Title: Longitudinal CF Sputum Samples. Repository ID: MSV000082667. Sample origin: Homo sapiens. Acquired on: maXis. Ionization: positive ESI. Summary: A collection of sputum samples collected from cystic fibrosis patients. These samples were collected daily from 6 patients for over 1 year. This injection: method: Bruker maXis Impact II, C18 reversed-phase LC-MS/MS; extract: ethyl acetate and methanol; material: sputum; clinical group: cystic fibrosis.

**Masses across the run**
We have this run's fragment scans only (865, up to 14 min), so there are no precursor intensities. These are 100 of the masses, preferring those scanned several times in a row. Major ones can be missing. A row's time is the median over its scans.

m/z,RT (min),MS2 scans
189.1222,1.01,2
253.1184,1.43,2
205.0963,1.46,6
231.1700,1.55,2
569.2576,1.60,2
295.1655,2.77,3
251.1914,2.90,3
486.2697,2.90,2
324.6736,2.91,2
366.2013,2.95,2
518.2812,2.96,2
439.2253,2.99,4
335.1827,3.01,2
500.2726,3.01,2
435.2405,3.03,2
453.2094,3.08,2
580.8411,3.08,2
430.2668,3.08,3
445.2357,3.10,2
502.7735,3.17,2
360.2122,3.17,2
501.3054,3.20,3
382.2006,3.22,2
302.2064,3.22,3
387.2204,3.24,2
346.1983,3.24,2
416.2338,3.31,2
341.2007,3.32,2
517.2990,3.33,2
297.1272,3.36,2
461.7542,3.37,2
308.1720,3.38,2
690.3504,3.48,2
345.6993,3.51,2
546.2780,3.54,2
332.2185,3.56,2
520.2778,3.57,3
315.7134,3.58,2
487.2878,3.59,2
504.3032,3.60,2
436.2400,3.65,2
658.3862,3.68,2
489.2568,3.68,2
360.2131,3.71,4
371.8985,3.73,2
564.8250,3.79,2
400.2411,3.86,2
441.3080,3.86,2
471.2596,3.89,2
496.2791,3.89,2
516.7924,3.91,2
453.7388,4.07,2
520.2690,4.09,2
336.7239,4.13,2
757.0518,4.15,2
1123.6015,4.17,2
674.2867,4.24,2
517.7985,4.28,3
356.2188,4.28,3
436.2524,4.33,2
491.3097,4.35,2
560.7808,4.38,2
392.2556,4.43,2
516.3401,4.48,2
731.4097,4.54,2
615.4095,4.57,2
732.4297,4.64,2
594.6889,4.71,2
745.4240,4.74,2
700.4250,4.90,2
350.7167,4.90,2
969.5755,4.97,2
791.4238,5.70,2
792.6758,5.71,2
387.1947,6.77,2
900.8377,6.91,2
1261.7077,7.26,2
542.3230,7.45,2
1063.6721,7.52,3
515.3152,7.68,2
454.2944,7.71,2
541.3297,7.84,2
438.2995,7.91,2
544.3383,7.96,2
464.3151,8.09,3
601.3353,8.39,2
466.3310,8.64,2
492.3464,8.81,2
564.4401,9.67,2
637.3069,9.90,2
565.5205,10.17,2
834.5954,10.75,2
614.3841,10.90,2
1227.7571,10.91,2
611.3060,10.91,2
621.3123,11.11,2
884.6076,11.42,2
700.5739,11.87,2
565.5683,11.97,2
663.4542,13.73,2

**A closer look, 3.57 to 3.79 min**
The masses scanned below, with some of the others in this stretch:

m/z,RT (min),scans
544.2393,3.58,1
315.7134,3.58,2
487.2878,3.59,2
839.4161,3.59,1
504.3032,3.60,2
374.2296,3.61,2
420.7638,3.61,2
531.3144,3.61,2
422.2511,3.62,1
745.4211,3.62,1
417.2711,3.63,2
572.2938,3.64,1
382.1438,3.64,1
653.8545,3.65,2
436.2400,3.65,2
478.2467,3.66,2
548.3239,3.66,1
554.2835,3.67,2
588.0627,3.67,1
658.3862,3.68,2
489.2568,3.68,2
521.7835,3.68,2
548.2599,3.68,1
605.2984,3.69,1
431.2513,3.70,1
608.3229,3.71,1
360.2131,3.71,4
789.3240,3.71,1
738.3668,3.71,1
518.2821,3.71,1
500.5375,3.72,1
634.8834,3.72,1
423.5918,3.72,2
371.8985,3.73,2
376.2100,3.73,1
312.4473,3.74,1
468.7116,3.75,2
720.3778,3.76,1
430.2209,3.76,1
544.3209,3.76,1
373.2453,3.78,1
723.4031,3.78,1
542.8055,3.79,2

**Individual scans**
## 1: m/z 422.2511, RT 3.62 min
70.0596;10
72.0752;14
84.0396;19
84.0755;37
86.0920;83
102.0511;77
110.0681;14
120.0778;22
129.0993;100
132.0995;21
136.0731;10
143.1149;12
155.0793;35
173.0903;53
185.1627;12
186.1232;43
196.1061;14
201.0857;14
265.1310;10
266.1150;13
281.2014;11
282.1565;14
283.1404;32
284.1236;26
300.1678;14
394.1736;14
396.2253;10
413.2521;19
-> No formula scored well. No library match.

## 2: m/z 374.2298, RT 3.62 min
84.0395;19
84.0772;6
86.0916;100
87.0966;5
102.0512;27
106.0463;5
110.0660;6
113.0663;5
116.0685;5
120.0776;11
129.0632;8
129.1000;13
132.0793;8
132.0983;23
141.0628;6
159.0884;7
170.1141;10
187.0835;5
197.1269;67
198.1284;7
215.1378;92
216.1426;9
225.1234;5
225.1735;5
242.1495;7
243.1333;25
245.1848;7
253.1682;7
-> Likely formula C17H31N3O6 ([M+H]+, ion C17H32N3O6+). A better scan would help confirm this.
Peaks:
  245.1848 C12H25N2O3+
  243.1333 C11H19N2O4+
  242.1495 C11H20N3O3+
  225.1234 C11H17N2O3+
  215.1378 C10H19N2O3+
  197.1269 C10H17N2O2+

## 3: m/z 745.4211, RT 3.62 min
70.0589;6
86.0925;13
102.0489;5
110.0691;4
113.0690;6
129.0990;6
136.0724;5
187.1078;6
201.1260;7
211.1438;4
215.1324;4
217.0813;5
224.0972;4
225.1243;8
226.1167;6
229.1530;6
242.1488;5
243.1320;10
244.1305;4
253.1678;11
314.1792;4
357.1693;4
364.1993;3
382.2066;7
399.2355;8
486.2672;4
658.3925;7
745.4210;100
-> Tentative composition C32H66NaO17+. Another ion of the same compound would help confirm this.

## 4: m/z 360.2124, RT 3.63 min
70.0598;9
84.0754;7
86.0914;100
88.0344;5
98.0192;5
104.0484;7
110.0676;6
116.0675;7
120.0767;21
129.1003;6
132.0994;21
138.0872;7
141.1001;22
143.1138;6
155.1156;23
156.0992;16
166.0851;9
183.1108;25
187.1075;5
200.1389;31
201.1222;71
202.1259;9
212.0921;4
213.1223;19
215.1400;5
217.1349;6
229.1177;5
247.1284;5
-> Tentative composition C16H30N3O6+. A better scan would help confirm this.

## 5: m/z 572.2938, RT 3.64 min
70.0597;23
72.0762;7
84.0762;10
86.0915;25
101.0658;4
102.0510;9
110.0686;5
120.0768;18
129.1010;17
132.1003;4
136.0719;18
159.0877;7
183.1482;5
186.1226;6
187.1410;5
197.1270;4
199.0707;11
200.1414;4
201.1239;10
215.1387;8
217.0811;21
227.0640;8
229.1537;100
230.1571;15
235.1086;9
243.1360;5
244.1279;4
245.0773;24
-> Ion formula C25H42N5O10+; adduct and structure open. Likely class: Carboxylic acids and derivatives. A better scan would help confirm this.
Peaks:
  245.0773 C9H13N2O6+
  244.1279 C10H18N3O4+
  235.1086 C12H15N2O3+
  229.1537 C11H21N2O3+
  217.0811 C8H13N2O5+
  215.1387 C10H19N2O3+
  199.0707 C8H11N2O4+
  186.1226 C8H16N3O2+
  183.1482 C10H19N2O+
  159.0877 C5H11N4O2+

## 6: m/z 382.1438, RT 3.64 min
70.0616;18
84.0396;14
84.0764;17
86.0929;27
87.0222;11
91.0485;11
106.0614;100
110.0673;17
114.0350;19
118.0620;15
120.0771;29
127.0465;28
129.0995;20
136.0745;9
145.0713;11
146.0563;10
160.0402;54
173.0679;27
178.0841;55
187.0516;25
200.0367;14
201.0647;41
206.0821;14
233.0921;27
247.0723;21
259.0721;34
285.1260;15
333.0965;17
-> Likely formula C17H23N3O5S ([M+H]+, ion C17H24N3O5S+). Likely class: Carboxylic acids and derivatives. A better scan would help confirm this.
Peaks:
  285.1260 C13H21N2O3S+ (C4H3NO2 lost)
  259.0721 C13H11N2O4+
  247.0723 C12H11N2O4+
  233.0921 C12H13N2O3+
  201.0647 C11H9N2O2+
  200.0367 C8H10NO3S+
  146.0563 C4H8N3O3+
Possible structures for C17H23N3O5S [M+H]+ (probability):
  COC(=O)C(NC(=O)C(N)c1ccccc1)C1NC(C(=O)O)C(C)(C)S1 (in silico) 0.11
  something else 0.89

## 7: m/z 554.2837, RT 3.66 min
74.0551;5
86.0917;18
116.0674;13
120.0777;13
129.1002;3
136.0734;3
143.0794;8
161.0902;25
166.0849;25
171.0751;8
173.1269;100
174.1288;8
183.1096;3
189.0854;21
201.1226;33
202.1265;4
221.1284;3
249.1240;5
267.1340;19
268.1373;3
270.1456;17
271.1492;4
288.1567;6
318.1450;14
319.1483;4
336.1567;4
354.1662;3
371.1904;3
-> Likely formula C25H39N5O9 ([M+H]+, ion C25H40N5O9+).
Peaks:
  318.1450 C16H20N3O4+
  267.1340 C13H19N2O4+
  249.1240 C13H17N2O3+
  171.0751 C7H11N2O3+
Possible structures for C25H39N5O9 [M+H]+ (probability):
  CC(C)CC(NC(=O)C(N)CO)C(=O)NC(CO)C(=O)NC(C(=O)NC(Cc1ccccc1)C(=O)O)C(C)O (in silico) 0.07
  CCC(C)C(NC(=O)C(N)CO)C(=O)NC(CO)C(=O)NC(C(=O)NC(Cc1ccccc1)C(=O)O)C(C)O (in silico) 0.04
  something else 0.89

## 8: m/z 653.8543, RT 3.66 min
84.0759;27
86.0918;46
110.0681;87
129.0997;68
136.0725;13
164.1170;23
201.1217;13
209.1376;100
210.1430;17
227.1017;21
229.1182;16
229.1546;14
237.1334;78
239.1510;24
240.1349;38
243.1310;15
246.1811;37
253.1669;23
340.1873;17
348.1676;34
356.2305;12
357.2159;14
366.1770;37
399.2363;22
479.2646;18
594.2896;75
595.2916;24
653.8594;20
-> Fragments with one fitting formula: 164.1170 C9H14N3+. No formula scored well. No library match.

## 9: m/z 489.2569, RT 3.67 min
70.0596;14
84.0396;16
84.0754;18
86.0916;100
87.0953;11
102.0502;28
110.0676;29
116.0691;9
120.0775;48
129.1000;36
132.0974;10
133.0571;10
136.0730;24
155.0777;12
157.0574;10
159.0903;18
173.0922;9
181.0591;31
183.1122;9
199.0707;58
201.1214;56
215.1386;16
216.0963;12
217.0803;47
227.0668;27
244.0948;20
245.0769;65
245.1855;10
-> Ion formula C21H37N4O9+; adduct and structure open. A better scan would help confirm this.

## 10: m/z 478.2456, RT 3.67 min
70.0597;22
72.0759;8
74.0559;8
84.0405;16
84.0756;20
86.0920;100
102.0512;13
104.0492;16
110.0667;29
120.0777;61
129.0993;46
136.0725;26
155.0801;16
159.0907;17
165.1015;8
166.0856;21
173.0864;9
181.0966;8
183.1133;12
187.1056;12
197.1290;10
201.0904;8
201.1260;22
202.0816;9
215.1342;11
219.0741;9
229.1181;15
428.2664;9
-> Fragments with one fitting formula: 159.0907 C10H11N2+, 104.0492 C7H6N+. No formula scored well. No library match.

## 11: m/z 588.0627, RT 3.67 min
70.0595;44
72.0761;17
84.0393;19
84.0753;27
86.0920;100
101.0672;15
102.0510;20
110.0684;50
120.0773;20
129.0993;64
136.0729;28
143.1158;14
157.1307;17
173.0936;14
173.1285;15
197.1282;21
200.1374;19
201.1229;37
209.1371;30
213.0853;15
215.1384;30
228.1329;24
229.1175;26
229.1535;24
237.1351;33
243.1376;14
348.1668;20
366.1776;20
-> No formula scored well. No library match.

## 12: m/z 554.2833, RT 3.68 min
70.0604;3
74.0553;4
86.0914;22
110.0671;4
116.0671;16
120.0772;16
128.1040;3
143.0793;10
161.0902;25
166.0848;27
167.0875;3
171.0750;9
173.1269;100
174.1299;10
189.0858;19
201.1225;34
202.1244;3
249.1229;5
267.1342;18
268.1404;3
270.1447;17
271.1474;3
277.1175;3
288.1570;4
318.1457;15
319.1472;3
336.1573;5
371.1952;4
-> Likely formula C25H39N5O9 ([M+H]+, ion C25H40N5O9+).
Peaks:
  270.1447 C12H20N3O4+
  267.1342 C13H19N2O4+
  249.1229 C13H17N2O3+
  189.0858 C7H13N2O4+
  166.0848 C7H10N4O+•
Possible structures for C25H39N5O9 [M+H]+ (probability):
  CC(C)CC(NC(=O)C(N)CO)C(=O)NC(CO)C(=O)NC(C(=O)NC(Cc1ccccc1)C(=O)O)C(C)O (in silico) 0.07
  CCC(C)C(NC(=O)C(N)CO)C(=O)NC(CO)C(=O)NC(C(=O)NC(Cc1ccccc1)C(=O)O)C(C)O (in silico) 0.04
  something else 0.89

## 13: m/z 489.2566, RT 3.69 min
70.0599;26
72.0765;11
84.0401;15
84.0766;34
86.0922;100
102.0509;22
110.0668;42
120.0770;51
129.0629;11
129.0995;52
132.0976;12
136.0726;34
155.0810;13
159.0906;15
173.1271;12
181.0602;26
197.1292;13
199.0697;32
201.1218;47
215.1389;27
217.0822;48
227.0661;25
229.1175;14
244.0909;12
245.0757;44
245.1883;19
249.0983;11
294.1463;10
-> Tentative composition C21H37N4O9+. A better scan would help confirm this.
Peaks:
  294.1463 C16H22O5+•
  249.0983 C11H13N4O3+
  245.0757 C9H13N2O6+
  244.0909 C9H14N3O5+
  229.1175 C10H17N2O4+
  227.0661 C9H11N2O5+
  217.0822 C8H13N2O5+
  215.1389 C10H19N2O3+
  199.0697 C8H11N2O4+
  197.1292 C10H17N2O2+
  181.0602 C8H9N2O3+
  173.1271 C8H17N2O2+
  159.0906 C10H11N2+
  155.0810 C7H11N2O2+

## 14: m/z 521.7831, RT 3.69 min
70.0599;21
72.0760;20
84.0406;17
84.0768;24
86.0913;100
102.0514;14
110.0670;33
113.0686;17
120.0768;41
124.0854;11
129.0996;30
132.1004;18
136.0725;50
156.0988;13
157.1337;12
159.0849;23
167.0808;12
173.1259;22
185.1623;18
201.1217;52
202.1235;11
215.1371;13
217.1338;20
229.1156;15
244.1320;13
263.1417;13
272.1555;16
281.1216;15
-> Fragments with one fitting formula: 157.1337 C8H17N2O+. No formula scored well. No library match.

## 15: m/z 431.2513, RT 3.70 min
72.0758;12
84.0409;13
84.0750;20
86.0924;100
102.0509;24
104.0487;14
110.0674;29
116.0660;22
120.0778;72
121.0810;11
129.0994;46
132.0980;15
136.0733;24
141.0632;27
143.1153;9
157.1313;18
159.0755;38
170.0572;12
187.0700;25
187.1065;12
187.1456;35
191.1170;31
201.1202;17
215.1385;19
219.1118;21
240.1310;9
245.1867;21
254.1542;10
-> Fragments with one fitting formula: 159.0755 C6H11N2O3+, 104.0487 C7H6N+. No formula scored well. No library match.

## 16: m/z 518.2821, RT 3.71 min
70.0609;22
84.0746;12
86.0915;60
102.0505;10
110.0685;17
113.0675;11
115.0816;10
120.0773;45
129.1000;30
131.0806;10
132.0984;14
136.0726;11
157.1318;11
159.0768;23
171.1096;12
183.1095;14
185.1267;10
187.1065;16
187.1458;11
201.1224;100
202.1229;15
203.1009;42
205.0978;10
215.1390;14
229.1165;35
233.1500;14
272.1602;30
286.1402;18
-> Likely formula C22H39N5O9 ([M+H]+, ion C22H40N5O9+).
Peaks:
  272.1602 C12H22N3O4+
  233.1500 C10H21N2O4+
  215.1390 C10H19N2O3+
  205.0978 C11H13N2O2+
  187.1065 C8H15N2O3+
  159.0768 C6H11N2O3+
  131.0806 C5H11N2O2+

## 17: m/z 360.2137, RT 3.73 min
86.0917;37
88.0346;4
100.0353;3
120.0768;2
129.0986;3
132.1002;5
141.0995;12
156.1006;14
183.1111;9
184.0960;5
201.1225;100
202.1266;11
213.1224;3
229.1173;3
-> Likely formula C16H29N3O6 ([M+H]+, ion C16H30N3O6+). A better scan would help confirm this.
Peaks:
  184.0960 C9H14NO3+
  156.1006 C8H14NO2+

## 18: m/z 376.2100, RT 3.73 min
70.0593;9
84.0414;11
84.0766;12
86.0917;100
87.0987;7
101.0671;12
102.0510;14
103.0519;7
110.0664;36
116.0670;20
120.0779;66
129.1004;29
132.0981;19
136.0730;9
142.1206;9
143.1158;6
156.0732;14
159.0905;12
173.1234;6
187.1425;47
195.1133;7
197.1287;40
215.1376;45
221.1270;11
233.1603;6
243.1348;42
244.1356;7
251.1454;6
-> Fragments with one fitting formula: 159.0905 C10H11N2+. No formula scored well. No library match.

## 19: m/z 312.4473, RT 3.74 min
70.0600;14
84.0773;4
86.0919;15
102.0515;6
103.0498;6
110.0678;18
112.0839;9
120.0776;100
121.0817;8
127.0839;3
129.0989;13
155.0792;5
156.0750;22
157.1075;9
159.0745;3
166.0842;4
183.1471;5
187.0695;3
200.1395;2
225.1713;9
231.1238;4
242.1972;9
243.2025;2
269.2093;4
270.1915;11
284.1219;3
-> Fragments with one fitting formula: 103.0498 C3H7N2O2+. No formula scored well. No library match.

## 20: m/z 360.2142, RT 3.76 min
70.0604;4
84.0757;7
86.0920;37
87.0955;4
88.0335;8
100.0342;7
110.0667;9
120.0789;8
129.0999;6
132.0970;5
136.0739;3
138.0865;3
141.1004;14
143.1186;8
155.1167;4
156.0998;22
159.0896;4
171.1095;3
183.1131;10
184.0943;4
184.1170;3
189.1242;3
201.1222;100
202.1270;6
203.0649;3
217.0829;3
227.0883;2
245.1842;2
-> Likely formula C16H29N3O6 ([M+H]+, ion C16H30N3O6+). A better scan would help confirm this.
Peaks:
  183.1131 C9H15N2O2+
  155.1167 C8H15N2O+

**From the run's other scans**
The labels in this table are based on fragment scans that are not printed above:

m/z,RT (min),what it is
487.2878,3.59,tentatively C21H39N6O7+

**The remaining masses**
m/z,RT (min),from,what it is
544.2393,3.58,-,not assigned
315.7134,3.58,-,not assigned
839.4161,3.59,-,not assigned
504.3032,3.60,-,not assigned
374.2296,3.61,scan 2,probably C17H31N3O6 [M+H]+
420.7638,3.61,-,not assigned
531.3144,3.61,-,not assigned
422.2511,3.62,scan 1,not assigned
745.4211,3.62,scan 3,tentatively C32H66NaO17+
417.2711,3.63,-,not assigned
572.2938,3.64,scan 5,probably C25H42N5O10+
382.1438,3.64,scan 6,probably C17H23N3O5S [M+H]+
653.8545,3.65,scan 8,not assigned
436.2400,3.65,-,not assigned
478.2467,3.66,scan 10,not assigned
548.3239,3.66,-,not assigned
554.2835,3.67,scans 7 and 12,probably C25H39N5O9 [M+H]+
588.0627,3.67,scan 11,not assigned
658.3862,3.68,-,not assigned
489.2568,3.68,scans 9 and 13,probably C21H37N4O9+
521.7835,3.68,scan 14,not assigned
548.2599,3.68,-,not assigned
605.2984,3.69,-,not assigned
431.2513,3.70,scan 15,not assigned
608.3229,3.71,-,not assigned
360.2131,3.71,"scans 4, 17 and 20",probably C16H29N3O6 [M+H]+
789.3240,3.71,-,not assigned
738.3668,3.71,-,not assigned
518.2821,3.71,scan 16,probably C22H39N5O9 [M+H]+
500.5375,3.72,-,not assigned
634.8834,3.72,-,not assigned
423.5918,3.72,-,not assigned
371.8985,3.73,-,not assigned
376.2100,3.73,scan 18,not assigned
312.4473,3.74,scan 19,not assigned
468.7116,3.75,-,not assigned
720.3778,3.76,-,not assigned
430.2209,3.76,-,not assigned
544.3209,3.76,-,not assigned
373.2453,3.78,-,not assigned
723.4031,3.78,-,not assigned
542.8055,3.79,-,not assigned